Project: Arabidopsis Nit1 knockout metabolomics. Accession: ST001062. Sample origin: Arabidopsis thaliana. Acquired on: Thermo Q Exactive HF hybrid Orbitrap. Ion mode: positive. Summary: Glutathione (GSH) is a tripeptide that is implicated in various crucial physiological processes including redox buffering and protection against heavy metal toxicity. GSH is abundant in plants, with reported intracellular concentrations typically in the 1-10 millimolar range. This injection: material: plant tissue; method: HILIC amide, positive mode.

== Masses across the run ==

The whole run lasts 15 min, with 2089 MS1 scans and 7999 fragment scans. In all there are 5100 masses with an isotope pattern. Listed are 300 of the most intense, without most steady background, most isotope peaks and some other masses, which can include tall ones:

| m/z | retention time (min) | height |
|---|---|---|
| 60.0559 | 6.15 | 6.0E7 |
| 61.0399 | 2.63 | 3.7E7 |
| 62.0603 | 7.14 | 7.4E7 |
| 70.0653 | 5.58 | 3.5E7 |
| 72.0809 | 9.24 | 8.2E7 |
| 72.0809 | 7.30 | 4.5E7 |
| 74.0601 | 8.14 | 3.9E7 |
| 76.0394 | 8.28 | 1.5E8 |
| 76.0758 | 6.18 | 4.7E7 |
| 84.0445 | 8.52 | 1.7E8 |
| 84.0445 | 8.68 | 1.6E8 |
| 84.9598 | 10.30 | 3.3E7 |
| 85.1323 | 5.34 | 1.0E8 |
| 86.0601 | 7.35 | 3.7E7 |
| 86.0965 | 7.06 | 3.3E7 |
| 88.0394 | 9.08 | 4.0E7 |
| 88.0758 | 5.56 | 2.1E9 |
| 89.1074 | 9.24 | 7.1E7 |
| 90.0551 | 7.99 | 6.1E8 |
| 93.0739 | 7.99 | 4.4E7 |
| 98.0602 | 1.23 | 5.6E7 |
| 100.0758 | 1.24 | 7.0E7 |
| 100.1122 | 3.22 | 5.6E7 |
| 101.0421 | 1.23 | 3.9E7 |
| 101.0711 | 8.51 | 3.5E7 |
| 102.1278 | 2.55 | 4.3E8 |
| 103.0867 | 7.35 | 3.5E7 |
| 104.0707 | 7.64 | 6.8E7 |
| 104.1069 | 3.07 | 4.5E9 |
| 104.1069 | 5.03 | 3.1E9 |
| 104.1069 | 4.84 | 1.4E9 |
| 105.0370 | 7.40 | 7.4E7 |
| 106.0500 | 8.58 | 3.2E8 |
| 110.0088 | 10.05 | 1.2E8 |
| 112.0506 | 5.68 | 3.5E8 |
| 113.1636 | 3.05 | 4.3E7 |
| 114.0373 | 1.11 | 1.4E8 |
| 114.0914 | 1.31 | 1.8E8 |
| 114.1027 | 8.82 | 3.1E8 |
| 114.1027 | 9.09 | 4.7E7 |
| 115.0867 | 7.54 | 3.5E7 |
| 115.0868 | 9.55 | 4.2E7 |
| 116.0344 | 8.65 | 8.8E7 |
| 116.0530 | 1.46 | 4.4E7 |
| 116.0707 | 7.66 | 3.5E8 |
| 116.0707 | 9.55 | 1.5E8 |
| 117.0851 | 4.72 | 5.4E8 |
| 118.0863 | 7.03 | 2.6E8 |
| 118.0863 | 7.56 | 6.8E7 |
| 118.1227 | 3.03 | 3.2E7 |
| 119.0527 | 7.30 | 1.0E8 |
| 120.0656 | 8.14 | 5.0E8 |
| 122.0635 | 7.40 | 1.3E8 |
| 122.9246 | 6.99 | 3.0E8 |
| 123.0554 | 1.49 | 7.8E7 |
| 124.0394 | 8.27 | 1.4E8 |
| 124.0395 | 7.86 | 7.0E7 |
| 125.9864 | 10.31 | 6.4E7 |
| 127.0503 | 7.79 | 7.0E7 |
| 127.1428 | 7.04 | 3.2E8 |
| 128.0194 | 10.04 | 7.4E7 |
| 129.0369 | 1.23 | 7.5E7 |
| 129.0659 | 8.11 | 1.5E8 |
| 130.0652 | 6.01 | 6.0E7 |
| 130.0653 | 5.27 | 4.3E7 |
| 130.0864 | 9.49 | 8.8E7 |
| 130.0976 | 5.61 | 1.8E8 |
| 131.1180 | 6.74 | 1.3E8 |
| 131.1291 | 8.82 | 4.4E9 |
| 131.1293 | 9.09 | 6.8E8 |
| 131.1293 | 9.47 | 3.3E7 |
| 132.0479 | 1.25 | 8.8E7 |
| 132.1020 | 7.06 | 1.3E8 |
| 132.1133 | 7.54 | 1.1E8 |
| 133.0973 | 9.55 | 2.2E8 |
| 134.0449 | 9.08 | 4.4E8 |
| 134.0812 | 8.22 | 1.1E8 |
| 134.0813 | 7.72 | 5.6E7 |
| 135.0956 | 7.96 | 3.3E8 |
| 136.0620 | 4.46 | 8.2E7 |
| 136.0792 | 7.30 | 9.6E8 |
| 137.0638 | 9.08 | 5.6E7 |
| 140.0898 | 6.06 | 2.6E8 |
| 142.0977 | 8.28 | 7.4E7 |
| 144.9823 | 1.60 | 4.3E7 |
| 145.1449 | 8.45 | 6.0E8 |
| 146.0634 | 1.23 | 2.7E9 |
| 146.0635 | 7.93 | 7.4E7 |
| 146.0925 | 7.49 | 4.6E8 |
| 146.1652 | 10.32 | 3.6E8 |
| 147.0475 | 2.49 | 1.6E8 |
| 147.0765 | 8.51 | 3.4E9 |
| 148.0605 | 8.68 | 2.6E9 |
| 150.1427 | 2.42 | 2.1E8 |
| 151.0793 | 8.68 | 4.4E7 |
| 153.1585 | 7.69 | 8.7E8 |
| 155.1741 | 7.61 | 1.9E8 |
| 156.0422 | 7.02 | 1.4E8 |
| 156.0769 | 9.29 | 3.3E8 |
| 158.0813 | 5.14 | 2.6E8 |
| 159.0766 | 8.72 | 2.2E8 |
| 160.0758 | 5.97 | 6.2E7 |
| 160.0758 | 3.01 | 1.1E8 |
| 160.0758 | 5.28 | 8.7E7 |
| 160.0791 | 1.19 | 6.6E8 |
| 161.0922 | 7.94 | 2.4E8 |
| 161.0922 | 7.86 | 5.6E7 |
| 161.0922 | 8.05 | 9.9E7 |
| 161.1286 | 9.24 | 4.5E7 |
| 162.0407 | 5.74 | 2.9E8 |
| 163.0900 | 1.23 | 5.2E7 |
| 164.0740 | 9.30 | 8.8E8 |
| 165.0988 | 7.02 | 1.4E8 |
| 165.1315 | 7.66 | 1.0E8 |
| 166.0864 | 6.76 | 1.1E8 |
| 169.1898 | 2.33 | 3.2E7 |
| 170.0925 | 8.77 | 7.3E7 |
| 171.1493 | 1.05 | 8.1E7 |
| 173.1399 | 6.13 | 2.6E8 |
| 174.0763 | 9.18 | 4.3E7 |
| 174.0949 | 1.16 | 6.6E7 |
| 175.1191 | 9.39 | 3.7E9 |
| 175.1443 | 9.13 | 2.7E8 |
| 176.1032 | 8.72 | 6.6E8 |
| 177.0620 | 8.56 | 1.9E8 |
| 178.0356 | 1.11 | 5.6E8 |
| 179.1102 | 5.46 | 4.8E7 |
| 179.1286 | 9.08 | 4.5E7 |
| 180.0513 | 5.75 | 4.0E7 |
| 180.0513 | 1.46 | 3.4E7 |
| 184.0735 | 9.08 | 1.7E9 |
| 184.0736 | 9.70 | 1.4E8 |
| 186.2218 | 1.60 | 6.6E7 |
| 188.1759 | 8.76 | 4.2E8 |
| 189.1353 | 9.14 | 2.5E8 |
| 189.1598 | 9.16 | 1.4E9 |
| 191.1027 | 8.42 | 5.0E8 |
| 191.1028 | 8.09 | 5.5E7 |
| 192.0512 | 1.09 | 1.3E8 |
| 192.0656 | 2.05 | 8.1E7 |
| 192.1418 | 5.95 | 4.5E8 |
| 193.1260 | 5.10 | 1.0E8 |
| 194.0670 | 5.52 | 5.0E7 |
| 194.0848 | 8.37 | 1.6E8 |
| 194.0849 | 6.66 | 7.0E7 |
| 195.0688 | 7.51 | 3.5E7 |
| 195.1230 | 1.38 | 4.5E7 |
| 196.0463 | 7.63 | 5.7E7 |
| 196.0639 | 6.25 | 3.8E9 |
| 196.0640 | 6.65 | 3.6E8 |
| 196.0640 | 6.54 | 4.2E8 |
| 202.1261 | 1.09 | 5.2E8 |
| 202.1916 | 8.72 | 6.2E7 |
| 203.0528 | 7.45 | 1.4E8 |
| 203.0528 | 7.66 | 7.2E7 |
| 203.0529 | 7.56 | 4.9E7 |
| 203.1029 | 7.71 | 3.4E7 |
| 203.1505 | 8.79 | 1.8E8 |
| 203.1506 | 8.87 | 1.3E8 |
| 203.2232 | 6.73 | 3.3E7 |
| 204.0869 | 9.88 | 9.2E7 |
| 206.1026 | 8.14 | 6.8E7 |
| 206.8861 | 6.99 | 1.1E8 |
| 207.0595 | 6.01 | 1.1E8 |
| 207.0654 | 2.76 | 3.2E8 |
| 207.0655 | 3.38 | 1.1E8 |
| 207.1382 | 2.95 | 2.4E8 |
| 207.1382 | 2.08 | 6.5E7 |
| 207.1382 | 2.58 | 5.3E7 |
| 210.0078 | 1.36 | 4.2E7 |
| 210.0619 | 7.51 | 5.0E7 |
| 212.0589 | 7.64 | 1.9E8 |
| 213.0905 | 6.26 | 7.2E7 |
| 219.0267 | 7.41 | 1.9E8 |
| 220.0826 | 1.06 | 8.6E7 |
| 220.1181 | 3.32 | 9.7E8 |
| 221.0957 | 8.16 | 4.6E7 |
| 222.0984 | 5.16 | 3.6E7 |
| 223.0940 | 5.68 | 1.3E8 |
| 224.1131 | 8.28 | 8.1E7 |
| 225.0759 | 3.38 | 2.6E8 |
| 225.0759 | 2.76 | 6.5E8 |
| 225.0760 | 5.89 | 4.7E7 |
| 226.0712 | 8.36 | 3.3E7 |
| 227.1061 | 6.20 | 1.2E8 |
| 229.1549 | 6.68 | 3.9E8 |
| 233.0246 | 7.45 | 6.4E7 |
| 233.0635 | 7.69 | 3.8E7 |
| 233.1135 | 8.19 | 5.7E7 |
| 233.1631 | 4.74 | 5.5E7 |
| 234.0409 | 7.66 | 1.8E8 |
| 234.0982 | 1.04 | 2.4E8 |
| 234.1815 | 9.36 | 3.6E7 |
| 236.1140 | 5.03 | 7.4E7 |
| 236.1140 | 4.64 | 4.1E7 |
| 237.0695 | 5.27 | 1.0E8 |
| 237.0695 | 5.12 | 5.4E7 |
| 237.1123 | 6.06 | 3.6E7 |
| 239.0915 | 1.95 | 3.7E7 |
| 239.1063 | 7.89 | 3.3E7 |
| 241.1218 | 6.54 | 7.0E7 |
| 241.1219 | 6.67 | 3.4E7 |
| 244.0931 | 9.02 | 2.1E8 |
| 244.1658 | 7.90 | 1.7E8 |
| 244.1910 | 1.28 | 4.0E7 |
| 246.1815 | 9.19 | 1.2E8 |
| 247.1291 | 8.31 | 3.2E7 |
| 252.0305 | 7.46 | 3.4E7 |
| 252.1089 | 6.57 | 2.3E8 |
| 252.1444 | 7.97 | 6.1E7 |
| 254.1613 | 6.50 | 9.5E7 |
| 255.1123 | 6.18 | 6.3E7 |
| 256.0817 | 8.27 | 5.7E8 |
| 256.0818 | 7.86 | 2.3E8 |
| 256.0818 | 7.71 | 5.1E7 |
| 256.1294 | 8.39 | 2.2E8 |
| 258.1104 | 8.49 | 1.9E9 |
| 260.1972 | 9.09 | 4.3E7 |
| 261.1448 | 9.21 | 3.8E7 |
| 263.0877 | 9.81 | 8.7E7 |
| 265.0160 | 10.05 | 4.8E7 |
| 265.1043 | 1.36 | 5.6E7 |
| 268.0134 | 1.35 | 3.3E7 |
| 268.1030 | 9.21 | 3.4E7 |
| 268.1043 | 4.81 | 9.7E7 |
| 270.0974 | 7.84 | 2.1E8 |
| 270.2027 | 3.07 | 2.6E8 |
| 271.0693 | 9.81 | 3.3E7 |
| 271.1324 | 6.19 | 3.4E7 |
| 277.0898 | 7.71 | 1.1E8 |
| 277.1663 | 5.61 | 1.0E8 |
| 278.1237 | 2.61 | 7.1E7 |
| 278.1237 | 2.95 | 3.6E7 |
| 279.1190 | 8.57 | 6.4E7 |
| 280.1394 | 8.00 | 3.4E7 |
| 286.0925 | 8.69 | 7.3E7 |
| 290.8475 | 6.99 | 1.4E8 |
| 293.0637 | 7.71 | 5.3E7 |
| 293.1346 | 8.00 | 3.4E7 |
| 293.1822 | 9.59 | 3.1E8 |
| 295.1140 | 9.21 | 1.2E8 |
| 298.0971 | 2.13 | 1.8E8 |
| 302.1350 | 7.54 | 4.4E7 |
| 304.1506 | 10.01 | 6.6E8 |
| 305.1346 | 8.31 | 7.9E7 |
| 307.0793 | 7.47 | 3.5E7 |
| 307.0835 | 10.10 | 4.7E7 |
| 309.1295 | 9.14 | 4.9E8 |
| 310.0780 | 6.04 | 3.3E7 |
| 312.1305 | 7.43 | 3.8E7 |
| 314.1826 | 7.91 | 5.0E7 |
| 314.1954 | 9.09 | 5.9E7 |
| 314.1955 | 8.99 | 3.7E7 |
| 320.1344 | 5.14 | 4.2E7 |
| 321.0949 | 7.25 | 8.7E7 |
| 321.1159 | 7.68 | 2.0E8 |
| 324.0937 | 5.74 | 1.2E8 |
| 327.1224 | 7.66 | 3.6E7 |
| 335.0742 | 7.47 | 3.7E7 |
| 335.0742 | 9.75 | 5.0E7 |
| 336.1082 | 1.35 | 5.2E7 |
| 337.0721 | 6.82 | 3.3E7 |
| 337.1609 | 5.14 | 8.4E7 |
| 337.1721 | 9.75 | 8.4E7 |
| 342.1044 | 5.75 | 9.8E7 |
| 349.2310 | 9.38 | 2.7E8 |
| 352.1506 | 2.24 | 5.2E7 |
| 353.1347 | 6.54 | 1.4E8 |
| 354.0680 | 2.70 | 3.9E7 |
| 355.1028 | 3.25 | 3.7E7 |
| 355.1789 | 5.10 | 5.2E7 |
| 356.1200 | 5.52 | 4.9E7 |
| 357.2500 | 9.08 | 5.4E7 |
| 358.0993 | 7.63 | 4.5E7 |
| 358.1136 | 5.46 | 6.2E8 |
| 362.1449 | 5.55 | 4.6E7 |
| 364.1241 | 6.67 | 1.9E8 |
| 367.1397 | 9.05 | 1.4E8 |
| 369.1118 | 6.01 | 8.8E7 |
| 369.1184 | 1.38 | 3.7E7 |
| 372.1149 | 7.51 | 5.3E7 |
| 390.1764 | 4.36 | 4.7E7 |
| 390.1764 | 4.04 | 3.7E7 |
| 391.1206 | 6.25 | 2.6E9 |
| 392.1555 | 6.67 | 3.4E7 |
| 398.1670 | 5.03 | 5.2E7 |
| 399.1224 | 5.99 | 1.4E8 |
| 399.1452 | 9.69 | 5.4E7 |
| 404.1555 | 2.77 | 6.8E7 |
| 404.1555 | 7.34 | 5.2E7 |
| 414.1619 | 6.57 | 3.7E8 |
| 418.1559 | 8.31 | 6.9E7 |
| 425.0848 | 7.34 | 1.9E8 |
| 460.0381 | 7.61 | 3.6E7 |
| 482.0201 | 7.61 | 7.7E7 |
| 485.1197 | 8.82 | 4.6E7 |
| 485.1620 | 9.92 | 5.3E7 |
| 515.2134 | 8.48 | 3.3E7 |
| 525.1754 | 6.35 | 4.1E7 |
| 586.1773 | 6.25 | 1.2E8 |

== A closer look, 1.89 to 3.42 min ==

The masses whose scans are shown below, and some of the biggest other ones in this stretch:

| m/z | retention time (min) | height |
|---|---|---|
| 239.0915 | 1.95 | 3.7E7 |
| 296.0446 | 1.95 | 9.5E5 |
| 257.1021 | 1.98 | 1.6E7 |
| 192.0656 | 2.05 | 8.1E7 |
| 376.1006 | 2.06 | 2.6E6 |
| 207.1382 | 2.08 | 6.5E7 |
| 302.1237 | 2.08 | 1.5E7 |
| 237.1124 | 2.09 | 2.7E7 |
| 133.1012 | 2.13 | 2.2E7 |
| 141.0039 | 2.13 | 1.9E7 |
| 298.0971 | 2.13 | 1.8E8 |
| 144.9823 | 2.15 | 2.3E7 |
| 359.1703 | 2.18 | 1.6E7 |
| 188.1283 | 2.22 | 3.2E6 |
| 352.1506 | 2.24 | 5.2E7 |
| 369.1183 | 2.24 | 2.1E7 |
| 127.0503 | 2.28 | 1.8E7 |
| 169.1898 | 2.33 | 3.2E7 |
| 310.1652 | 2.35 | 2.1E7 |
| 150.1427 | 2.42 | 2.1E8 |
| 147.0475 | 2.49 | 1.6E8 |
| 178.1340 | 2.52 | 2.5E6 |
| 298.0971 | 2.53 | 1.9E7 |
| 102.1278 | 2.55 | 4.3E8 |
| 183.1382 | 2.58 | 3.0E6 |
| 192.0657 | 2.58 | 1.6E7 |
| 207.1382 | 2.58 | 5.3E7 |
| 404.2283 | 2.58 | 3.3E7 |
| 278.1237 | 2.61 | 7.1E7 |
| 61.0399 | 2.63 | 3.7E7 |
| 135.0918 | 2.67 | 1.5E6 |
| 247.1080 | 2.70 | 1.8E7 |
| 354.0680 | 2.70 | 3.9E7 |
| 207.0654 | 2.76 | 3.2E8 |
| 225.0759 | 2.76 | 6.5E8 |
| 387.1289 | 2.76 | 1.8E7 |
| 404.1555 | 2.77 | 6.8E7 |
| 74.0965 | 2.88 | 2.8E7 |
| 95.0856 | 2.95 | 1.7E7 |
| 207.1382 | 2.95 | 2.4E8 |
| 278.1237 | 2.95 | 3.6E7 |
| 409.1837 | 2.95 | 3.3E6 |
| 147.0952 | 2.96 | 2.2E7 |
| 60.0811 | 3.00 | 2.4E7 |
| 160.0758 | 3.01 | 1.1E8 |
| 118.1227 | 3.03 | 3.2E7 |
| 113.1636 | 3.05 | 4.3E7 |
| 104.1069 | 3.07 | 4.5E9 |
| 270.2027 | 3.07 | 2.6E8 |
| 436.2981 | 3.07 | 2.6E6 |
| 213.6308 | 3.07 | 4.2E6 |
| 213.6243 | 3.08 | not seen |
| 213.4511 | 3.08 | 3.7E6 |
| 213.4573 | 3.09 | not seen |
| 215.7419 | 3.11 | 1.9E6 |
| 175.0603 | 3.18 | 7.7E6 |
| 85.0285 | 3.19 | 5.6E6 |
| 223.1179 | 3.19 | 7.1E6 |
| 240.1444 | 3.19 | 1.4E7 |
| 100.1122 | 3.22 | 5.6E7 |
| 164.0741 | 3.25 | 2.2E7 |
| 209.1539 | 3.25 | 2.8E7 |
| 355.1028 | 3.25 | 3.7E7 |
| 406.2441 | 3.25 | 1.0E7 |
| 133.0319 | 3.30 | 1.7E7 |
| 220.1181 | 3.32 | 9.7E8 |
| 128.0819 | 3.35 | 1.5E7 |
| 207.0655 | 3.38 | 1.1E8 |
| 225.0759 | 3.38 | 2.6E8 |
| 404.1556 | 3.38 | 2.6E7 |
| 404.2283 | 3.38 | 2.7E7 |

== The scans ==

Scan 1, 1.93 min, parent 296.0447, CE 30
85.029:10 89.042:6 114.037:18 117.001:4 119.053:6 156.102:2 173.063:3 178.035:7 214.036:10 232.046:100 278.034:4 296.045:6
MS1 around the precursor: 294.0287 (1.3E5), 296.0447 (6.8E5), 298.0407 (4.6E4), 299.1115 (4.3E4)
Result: C10H18NO3S3+; most likely C10H17NO3S3 as [M+H]+. No structure assigned.
Peak formulas, by exact mass:
  m/z 85.029 C4H5O2+
  m/z 89.042 C4H9S+
  m/z 114.037 C5H8NS+
  m/z 117.001 C4H5O2S+
  m/z 119.053 C5H11OS+
  m/z 178.035 C6H12NOS2+
  m/z 214.036 C9H12NOS2+
  m/z 232.046 C9H14NO2S2+ (loss of CH4OS)
  m/z 296.045 C10H18NO3S3+ precursor

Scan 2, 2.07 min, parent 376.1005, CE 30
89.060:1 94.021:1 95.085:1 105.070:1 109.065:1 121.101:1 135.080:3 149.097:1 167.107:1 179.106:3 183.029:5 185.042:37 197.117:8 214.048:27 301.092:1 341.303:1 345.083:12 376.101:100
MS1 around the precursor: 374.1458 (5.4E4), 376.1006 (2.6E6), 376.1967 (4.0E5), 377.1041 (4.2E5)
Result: Losses from the precursor: C6H10O5 to 214.048. Tentative formulas, best first: C16H19NNaO8+, score 0.62. If right, neutral C16H19NO8, [M+Na]+. Under C16H19NNaO8+: fragments: 214.048 C10H9NNaO3+, 197.117 C11H17O3+, 185.042 C6H10NaO5+, 183.029 C8H7O5+, 179.106 C11H15O2+, 135.080 C9H11O+. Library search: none.

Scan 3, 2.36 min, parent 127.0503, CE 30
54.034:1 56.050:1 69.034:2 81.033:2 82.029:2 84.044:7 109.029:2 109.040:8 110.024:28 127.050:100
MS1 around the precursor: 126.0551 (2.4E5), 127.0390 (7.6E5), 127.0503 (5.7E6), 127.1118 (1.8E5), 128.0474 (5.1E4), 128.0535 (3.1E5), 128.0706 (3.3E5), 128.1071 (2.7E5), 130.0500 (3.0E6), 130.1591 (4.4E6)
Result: Putatively Thymine (C5H6N2O2, [M+H]+): Cc1cnc(O)nc1O.
Peak formulas, by exact mass:
  m/z 54.034 C3H4N+ (loss of C2H3NO2)
  m/z 56.050 C3H6N+ (loss of C2HNO2)
  m/z 82.029 C4H4NO+ (loss of CH3NO)
  m/z 84.044 C4H6NO+ (loss of HNCO)
  m/z 109.040 C5H5N2O+ (loss of H2O)
  m/z 110.024 C5H4NO2+ (loss of NH3)
  m/z 127.050 C5H7N2O2+ precursor

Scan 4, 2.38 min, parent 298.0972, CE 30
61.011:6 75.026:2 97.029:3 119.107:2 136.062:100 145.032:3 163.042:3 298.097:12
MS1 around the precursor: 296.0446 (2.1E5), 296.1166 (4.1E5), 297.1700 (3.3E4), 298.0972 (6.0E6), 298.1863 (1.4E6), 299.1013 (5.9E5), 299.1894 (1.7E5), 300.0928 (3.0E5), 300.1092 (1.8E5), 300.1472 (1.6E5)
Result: [M+H]+ of 5'-methylthioadenosine (C11H15N5O3S); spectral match. OC1C(CSC)OC(n2cnc3c(N)ncnc32)C1O. Belongs to 5-deoxyribonucleosides.
Peak formulas, by exact mass:
  m/z 61.011 C2H5S+
  m/z 75.026 C3H7S+
  m/z 97.029 C5H5O2+
  m/z 136.062 C5H6N5+ protonated adenine
  m/z 145.032 C6H9O2S+
  m/z 163.042 C6H11O3S+ (*C1OC(CSC)C(O)C1O)
  m/z 298.097 C11H16N5O3S+ precursor

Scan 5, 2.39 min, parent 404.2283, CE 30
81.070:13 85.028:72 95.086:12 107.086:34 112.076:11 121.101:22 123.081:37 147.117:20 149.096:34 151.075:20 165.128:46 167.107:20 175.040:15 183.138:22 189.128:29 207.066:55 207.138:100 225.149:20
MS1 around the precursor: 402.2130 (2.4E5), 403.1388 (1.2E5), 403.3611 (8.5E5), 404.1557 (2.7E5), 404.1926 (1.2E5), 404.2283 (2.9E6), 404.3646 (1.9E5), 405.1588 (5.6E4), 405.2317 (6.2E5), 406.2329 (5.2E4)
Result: C19H34NO8+; most likely C19H30O8 as [M+NH4]+. No structure assigned.
Peak formulas, by exact mass:
  m/z 81.070 C6H9+
  m/z 85.028 C4H5O2+
  m/z 95.086 C7H11+
  m/z 107.086 C8H11+
  m/z 121.101 C9H13+
  m/z 123.081 C8H11O+
  m/z 147.117 C11H15+
  m/z 149.096 C10H13O+
  m/z 151.075 C9H11O2+
  m/z 165.128 C11H17O+
  m/z 167.107 C10H15O2+
  m/z 175.040 C10H7O3+
  m/z 183.138 C11H19O2+
  m/z 189.128 C13H17O+
  m/z 207.066 C11H11O4+
  m/z 207.138 C13H19O2+
  m/z 225.149 C13H21O3+

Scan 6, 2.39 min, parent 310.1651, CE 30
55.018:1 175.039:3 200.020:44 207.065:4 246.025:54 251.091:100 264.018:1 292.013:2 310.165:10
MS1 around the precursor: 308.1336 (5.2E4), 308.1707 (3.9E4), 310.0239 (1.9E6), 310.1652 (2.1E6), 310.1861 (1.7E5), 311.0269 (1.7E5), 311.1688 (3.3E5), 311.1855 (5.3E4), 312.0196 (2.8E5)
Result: C16H24NO5, seen as [M]+; assigned to Sinapine, COc1cc(C=CC(=O)OCC[N+](C)(C)C)cc(OC)c1O. Class: Cinnamic acids and derivatives.
Peak formulas, by exact mass:
  m/z 251.091 C13H15O5+ (*CCOC(=O)C=Cc1cc(OC)c(O)c(OC)c1)
  m/z 310.165 C16H24NO5+ precursor
Ranked candidates for C16H24NO5 [M]+:
  Sinapine, COc1cc(C=CC(=O)OCC[N+](C)(C)C)cc(OC)c1O (0.91)
  none of these (0.09)

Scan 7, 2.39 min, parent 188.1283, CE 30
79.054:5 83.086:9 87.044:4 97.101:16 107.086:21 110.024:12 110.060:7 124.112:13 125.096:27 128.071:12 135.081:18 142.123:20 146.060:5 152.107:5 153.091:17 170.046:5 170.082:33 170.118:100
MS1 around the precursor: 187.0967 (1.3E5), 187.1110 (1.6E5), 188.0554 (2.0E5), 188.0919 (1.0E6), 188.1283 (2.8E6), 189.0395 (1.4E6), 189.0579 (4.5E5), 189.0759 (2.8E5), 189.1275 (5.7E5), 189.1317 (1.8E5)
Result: C9H18NO3+; most likely C9H17NO3 as [M+H]+. No structure assigned.
Peak formulas, by exact mass:
  m/z 79.054 C6H7+
  m/z 83.086 C6H11+
  m/z 87.044 C4H7O2+
  m/z 97.101 C7H13+ (loss of C2H5NO3)
  m/z 107.086 C8H11+
  m/z 110.060 C6H8NO+
  m/z 124.112 C8H14N+ (loss of CH2O2 + H2O)
  m/z 125.096 C8H13O+ (loss of CH5NO2)
  m/z 128.071 C6H10NO2+ (loss of C3H8O)
  m/z 135.081 C9H11O+ (loss of 2 H2O + NH3)
  m/z 142.123 C8H16NO+ (loss of CH2O2)
  m/z 152.107 C9H14NO+ (loss of 2 H2O)
  m/z 153.091 C9H13O2+ (loss of H2O + NH3)
  m/z 170.118 C9H16NO2+ (loss of H2O)

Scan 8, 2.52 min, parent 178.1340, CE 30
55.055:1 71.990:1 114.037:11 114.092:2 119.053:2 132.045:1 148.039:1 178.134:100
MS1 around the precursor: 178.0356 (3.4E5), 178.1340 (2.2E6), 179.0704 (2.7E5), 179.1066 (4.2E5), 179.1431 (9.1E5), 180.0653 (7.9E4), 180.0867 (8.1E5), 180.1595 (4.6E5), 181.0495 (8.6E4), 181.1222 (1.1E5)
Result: By mass alone: 55.055 C4H7+. No formula scored well. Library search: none.

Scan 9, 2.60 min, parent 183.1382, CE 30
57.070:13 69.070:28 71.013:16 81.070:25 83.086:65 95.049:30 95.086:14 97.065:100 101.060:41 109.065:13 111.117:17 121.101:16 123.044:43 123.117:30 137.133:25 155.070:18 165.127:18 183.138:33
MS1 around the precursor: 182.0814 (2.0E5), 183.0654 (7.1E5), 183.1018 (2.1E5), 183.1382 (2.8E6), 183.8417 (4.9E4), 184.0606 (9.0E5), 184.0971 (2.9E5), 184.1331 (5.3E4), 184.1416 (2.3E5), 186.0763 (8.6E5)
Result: C11H19O2+; most likely C11H18O2 as [M+H]+. No structure assigned.
Peak formulas, by exact mass:
  m/z 57.070 C4H9+
  m/z 69.070 C5H9+
  m/z 71.013 C3H3O2+
  m/z 81.070 C6H9+
  m/z 83.086 C6H11+
  m/z 95.049 C6H7O+ (loss of C5H12O)
  m/z 95.086 C7H11+ (loss of C4H8O2)
  m/z 97.065 C6H9O+ (loss of C5H10O)
  m/z 101.060 C5H9O2+ (loss of C6H10)
  m/z 109.065 C7H9O+ (loss of C4H10O)
  m/z 111.117 C8H15+ (loss of C3H4O2)
  m/z 121.101 C9H13+ (loss of C2H6O2)
  m/z 123.117 C9H15+ (loss of C2H4O2)
  m/z 137.133 C10H17+ (loss of CH2O2)
  m/z 165.127 C11H17O+ (loss of H2O)
  m/z 183.138 C11H19O2+ precursor

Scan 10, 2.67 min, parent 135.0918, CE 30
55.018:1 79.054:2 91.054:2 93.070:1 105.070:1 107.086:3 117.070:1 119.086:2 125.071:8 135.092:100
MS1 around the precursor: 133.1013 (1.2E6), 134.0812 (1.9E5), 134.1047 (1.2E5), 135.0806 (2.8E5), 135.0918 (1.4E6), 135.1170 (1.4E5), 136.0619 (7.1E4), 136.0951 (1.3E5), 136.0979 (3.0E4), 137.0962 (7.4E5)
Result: Ion formula probably C8H11N2+.

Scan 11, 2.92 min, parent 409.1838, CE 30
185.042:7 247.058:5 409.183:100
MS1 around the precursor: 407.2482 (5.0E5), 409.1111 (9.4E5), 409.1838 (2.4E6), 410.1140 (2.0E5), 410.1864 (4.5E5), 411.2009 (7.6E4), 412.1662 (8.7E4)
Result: Ion formula probably C19H30NaO8+.
Peak formulas, by exact mass:
  m/z 185.042 C6H10NaO5+
  m/z 247.058 C11H12NaO5+
  m/z 409.183 C19H30NaO8+ precursor

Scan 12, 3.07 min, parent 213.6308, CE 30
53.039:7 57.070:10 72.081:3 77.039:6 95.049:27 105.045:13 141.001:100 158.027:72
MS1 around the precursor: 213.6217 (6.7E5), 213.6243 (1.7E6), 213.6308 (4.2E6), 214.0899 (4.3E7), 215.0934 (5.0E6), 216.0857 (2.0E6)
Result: No formula scored well. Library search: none. The spectrum may be mixed.

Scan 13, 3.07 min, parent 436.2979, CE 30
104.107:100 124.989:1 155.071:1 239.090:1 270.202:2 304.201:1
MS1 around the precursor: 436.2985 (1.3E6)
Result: By mass alone: 104.107 C5H14NO+. Possible markers: 104.107 (choline). Tentative formulas, best first: C25H43NO3P+, score 0.08. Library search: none.

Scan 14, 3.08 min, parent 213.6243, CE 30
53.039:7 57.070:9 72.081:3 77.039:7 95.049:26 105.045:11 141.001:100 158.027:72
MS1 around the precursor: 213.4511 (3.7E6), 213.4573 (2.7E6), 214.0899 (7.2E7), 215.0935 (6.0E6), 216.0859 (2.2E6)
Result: No formula scored well. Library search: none.

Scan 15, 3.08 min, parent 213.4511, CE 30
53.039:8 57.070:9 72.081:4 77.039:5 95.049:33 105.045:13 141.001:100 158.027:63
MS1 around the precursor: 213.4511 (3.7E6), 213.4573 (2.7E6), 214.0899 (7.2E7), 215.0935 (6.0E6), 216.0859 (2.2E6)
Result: No formula scored well. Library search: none.

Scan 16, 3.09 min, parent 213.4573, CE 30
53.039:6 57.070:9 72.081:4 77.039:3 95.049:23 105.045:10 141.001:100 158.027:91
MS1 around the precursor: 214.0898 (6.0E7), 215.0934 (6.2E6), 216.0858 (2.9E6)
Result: No formula scored well. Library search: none.

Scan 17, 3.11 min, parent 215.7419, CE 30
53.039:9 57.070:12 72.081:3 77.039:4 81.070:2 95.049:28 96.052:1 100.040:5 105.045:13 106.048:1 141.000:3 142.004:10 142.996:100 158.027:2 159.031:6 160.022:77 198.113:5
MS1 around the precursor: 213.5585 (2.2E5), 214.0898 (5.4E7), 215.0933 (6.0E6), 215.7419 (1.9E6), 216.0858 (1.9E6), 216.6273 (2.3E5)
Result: No formula scored well. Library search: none.

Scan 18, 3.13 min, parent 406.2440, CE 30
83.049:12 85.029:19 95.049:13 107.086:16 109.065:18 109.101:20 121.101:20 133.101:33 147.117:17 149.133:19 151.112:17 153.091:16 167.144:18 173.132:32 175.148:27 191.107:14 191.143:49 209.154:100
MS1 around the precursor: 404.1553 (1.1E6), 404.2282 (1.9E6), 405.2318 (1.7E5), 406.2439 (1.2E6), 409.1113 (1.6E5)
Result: C19H36NO8+; most likely C19H32O8 as [M+NH4]+. No structure assigned. Class: Prenol lipids.
Peak formulas, by exact mass:
  m/z 83.049 C5H7O+
  m/z 85.029 C4H5O2+
  m/z 95.049 C6H7O+
  m/z 107.086 C8H11+
  m/z 109.065 C7H9O+
  m/z 109.101 C8H13+
  m/z 121.101 C9H13+
  m/z 133.101 C10H13+
  m/z 147.117 C11H15+
  m/z 149.133 C11H17+
  m/z 151.112 C10H15O+
  m/z 153.091 C9H13O2+
  m/z 167.144 C11H19O+
  m/z 173.132 C13H17+
  m/z 175.148 C13H19+
  m/z 191.107 C12H15O2+
  m/z 191.143 C13H19O+
  m/z 209.154 C13H21O2+

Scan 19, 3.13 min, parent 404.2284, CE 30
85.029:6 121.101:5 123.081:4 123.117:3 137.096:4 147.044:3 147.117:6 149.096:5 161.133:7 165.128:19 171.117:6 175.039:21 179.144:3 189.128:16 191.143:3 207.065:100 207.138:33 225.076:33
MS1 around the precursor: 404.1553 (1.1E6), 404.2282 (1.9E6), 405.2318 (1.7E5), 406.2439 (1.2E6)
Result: C19H34NO8+; most likely C19H30O8 as [M+NH4]+. No structure assigned.
Peak formulas, by exact mass:
  m/z 85.029 C4H5O2+
  m/z 121.101 C9H13+
  m/z 123.081 C8H11O+
  m/z 147.117 C11H15+
  m/z 149.096 C10H13O+
  m/z 161.133 C12H17+
  m/z 165.128 C11H17O+
  m/z 171.117 C13H15+
  m/z 175.039 C10H7O3+
  m/z 189.128 C13H17O+
  m/z 207.065 C11H11O4+
  m/z 207.138 C13H19O2+

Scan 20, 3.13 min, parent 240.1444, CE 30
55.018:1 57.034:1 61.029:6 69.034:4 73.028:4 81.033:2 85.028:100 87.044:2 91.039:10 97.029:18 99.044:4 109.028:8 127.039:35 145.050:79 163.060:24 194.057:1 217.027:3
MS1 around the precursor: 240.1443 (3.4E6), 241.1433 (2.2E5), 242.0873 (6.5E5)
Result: C9H22NO6+; most likely C9H18O6 as [M+NH4]+. No structure assigned. Class: Organooxygen compounds.
Peak formulas, by exact mass:
  m/z 61.029 C2H5O2+
  m/z 69.034 C4H5O+
  m/z 85.028 C4H5O2+
  m/z 91.039 C3H7O3+
  m/z 97.029 C5H5O2+
  m/z 109.028 C6H5O2+
  m/z 127.039 C6H7O3+
  m/z 145.050 C6H9O4+
  m/z 163.060 C6H11O5+
Ranked candidates for C9H18O6 [M+NH4]+:
  2-(hydroxymethyl)-6-propan-2-yloxyoxane-3,4,5-triol, CC(C)OC1OC(CO)C(O)C(O)C1O (0.39)
  2-(hydroxymethyl)-6-propoxyoxane-3,4,5-triol, CCCOC1OC(CO)C(O)C(O)C1O (0.22)
  none of these (0.39)

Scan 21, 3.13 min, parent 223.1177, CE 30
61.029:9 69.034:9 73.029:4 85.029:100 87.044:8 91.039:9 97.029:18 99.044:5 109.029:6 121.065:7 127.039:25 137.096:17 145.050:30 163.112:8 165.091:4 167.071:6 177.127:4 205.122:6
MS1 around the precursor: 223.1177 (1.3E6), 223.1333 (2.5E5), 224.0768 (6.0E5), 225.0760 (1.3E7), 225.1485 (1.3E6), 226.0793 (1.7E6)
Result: Elutes with scan 20, and the two masses fit one molecule, C9H18O6, as [M+NH4]+ there and [M+H]+ here. That would make the ion C9H19O6+.
Peak formulas, by exact mass:
  m/z 61.029 C2H5O2+
  m/z 69.034 C4H5O+
  m/z 73.029 C3H5O2+
  m/z 85.029 C4H5O2+
  m/z 87.044 C4H7O2+
  m/z 91.039 C3H7O3+
  m/z 97.029 C5H5O2+
  m/z 99.044 C5H7O2+
  m/z 109.029 C6H5O2+
  m/z 121.065 C8H9O+
  m/z 127.039 C6H7O3+
  m/z 145.050 C6H9O4+
Ranked candidates for C9H18O6 [M+H]+:
  2-(hydroxymethyl)-6-propan-2-yloxyoxane-3,4,5-triol, CC(C)OC1OC(CO)C(O)C(O)C1O (0.14)
  2-(hydroxymethyl)-6-propoxyoxane-3,4,5-triol, CCCOC1OC(CO)C(O)C(O)C1O (0.06)
  none of these (0.80)

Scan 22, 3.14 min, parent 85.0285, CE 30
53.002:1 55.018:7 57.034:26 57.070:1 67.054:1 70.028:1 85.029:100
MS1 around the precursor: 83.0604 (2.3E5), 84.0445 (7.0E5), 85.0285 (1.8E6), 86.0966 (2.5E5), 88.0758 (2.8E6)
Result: Ion formula C4H5O2+; adduct and structure open.
Peak formulas, by exact mass:
  m/z 55.018 C3H3O+ (loss of CH2O)
  m/z 57.034 C3H5O+ (loss of CO)
  m/z 85.029 C4H5O2+ precursor

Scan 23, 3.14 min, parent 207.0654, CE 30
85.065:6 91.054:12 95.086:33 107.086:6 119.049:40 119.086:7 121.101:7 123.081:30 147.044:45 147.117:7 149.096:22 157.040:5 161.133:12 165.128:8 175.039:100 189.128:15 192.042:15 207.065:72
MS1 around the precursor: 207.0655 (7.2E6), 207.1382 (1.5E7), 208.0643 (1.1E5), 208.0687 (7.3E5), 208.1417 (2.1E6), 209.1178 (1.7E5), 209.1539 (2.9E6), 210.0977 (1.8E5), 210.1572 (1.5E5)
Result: Ion formula C11H11O4+; adduct and structure open. May be an in-source fragment.
Peak formulas, by exact mass:
  m/z 91.054 C7H7+
  m/z 107.086 C8H11+ (loss of C3O4)
  m/z 119.049 C8H7O+ (loss of C3H4O3)
  m/z 119.086 C9H11+ (loss of C2O4)
  m/z 123.081 C8H11O+ (loss of C3O3)
  m/z 147.044 C9H7O2+ (loss of C2H4O2)
  m/z 175.039 C10H7O3+ (loss of CH4O)
  m/z 192.042 C10H8O4+•
  m/z 207.065 C11H11O4+ precursor

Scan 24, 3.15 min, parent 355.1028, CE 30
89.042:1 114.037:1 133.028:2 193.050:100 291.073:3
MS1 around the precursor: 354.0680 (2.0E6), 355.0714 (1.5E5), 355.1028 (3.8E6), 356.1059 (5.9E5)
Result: Ion formula C16H19O9+; adduct and structure open.
Peak formulas, by exact mass:
  m/z 193.050 C10H9O4+

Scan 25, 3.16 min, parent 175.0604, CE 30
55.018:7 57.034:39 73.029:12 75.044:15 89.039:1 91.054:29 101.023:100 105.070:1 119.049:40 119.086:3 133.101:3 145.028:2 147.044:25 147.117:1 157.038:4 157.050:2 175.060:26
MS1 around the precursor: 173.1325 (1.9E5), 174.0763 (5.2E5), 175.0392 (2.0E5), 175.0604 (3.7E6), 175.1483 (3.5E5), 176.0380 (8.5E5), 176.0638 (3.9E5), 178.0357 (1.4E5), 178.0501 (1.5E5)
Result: Ion formula C7H11O5+; adduct and structure open.
Peak formulas, by exact mass:
  m/z 55.018 C3H3O+
  m/z 57.034 C3H5O+
  m/z 73.029 C3H5O2+
  m/z 75.044 C3H7O2+
  m/z 101.023 C4H5O3+ (loss of C3H6O2)
  m/z 175.060 C7H11O5+ precursor

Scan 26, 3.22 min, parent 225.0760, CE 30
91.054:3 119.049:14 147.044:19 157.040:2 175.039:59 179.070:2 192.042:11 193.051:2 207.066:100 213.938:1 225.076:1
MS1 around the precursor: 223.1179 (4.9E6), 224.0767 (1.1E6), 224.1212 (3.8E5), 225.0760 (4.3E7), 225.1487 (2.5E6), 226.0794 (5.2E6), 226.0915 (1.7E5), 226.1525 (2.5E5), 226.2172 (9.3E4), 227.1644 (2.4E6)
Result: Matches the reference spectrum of Sinapic acid. Formula C11H12O5, ion [M+H]+, structure COc1cc(C=CC(=O)O)cc(OC)c1O. (Phenylpropanoids and polyketides > Cinnamic acids and derivatives).
Peak formulas, by exact mass:
  m/z 91.054 C7H7+ benzyl/tropylium
  m/z 119.049 C8H7O+
  m/z 147.044 C9H7O2+ coumaroyl acylium
  m/z 175.039 C10H7O3+
  m/z 179.070 C10H11O3+ (loss of CH2O2)
  m/z 192.042 C10H8O4+•
  m/z 207.066 C11H11O4+ (loss of H2O)
  m/z 225.076 C11H13O5+ precursor

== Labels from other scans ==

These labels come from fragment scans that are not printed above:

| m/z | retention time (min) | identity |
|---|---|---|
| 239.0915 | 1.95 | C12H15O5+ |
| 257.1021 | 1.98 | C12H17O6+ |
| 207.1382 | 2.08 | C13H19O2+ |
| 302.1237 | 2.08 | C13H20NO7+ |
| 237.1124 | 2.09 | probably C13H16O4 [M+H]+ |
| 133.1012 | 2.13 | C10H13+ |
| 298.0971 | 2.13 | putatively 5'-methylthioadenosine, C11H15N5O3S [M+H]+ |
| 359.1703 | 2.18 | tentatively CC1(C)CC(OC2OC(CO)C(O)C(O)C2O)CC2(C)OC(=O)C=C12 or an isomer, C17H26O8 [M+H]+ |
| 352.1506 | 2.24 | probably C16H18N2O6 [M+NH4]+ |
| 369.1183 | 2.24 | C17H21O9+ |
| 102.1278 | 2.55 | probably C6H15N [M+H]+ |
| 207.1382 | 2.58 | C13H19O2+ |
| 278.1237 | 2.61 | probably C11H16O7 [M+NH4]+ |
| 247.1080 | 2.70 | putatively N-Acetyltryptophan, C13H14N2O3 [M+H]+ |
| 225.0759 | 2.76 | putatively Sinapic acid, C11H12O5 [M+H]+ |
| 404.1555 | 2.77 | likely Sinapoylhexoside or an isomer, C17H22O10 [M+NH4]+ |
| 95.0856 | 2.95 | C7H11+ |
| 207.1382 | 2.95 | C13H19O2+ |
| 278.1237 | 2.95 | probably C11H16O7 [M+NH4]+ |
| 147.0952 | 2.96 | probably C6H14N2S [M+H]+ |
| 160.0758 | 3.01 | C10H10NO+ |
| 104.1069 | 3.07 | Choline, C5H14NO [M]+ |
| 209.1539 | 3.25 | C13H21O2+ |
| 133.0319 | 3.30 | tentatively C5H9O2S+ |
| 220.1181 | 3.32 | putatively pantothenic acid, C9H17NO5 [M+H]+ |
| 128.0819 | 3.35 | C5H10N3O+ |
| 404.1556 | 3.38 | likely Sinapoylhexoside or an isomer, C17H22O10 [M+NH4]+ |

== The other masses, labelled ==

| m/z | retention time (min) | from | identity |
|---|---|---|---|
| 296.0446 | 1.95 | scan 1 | probably C10H17NO3S3 [M+H]+ |
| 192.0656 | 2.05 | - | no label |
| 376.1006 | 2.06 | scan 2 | no label |
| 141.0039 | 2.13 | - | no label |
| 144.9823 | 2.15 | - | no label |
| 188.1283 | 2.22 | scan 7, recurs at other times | probably C9H17NO3 [M+H]+ (perhaps background, or a peak's tail) |
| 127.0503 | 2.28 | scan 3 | putatively Thymine, C5H6N2O2 [M+H]+ |
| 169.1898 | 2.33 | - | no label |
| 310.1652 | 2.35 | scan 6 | Sinapine, C16H24NO5 [M]+ |
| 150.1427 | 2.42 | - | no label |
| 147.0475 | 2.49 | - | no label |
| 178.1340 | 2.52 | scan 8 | no label |
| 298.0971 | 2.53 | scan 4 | putatively 5'-methylthioadenosine, C11H15N5O3S [M+H]+ |
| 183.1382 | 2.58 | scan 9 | probably C11H18O2 [M+H]+ |
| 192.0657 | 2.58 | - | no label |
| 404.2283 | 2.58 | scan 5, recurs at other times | probably C19H30O8 [M+NH4]+ (perhaps background, or a peak's tail) |
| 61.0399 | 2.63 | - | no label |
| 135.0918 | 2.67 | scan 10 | tentatively C8H11N2+ |
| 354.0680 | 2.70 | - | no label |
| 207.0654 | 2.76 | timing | probably [M+H-H2O]+ of the molecule that gives 225.0759 (putatively Sinapic acid) |
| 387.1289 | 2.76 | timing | probably [M+H]+ of the molecule that gives 404.1555 (likely Sinapoylhexoside or an isomer) |
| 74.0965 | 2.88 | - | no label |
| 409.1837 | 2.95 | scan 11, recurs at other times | tentatively C19H30NaO8+ (perhaps background, or a peak's tail) |
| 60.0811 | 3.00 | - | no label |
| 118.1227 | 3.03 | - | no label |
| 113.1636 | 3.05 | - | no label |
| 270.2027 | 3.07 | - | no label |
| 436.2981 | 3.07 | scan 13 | no label |
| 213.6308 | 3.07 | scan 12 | no label |
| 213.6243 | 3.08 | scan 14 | no label |
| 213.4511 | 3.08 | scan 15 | no label |
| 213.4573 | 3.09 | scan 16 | no label |
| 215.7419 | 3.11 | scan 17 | no label |
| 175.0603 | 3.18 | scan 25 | C7H11O5+ |
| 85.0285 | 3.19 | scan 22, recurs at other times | C4H5O2+ (perhaps background, or a peak's tail) |
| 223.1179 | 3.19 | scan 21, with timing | probably [M+H]+ of the molecule that gives 240.1444 (C9H18O6) |
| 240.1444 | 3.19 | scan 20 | probably C9H18O6 [M+NH4]+ |
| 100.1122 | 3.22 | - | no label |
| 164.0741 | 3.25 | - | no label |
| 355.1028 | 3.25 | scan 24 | C16H19O9+ |
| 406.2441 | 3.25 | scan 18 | probably C19H32O8 [M+NH4]+ |
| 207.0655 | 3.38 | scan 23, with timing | probably [M+H-H2O]+ of the molecule that gives 225.0759 (putatively Sinapic acid) |
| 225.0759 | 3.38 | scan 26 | putatively Sinapic acid, C11H12O5 [M+H]+ |
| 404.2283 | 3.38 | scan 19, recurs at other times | probably C19H30O8 [M+NH4]+ (perhaps background, or a peak's tail) |

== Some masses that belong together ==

- At 2.76 min, 2 masses probably come from one molecule, putatively Sinapic acid (C11H12O5): 225.0759 [M+H]+ and 207.0654 [M+H-H2O]+.
- At 2.77 min, 2 masses probably come from one molecule, likely Sinapoylhexoside or an isomer (C17H22O10): 404.1555 [M+NH4]+ and 387.1289 [M+H]+.
- At 3.19 min, 2 masses probably come from one molecule, C9H18O6: 240.1444 [M+NH4]+ and 223.1179 [M+H]+.
- At 3.38 min, 2 masses probably come from one molecule, putatively Sinapic acid (C11H12O5): 225.0759 [M+H]+ and 207.0655 [M+H-H2O]+.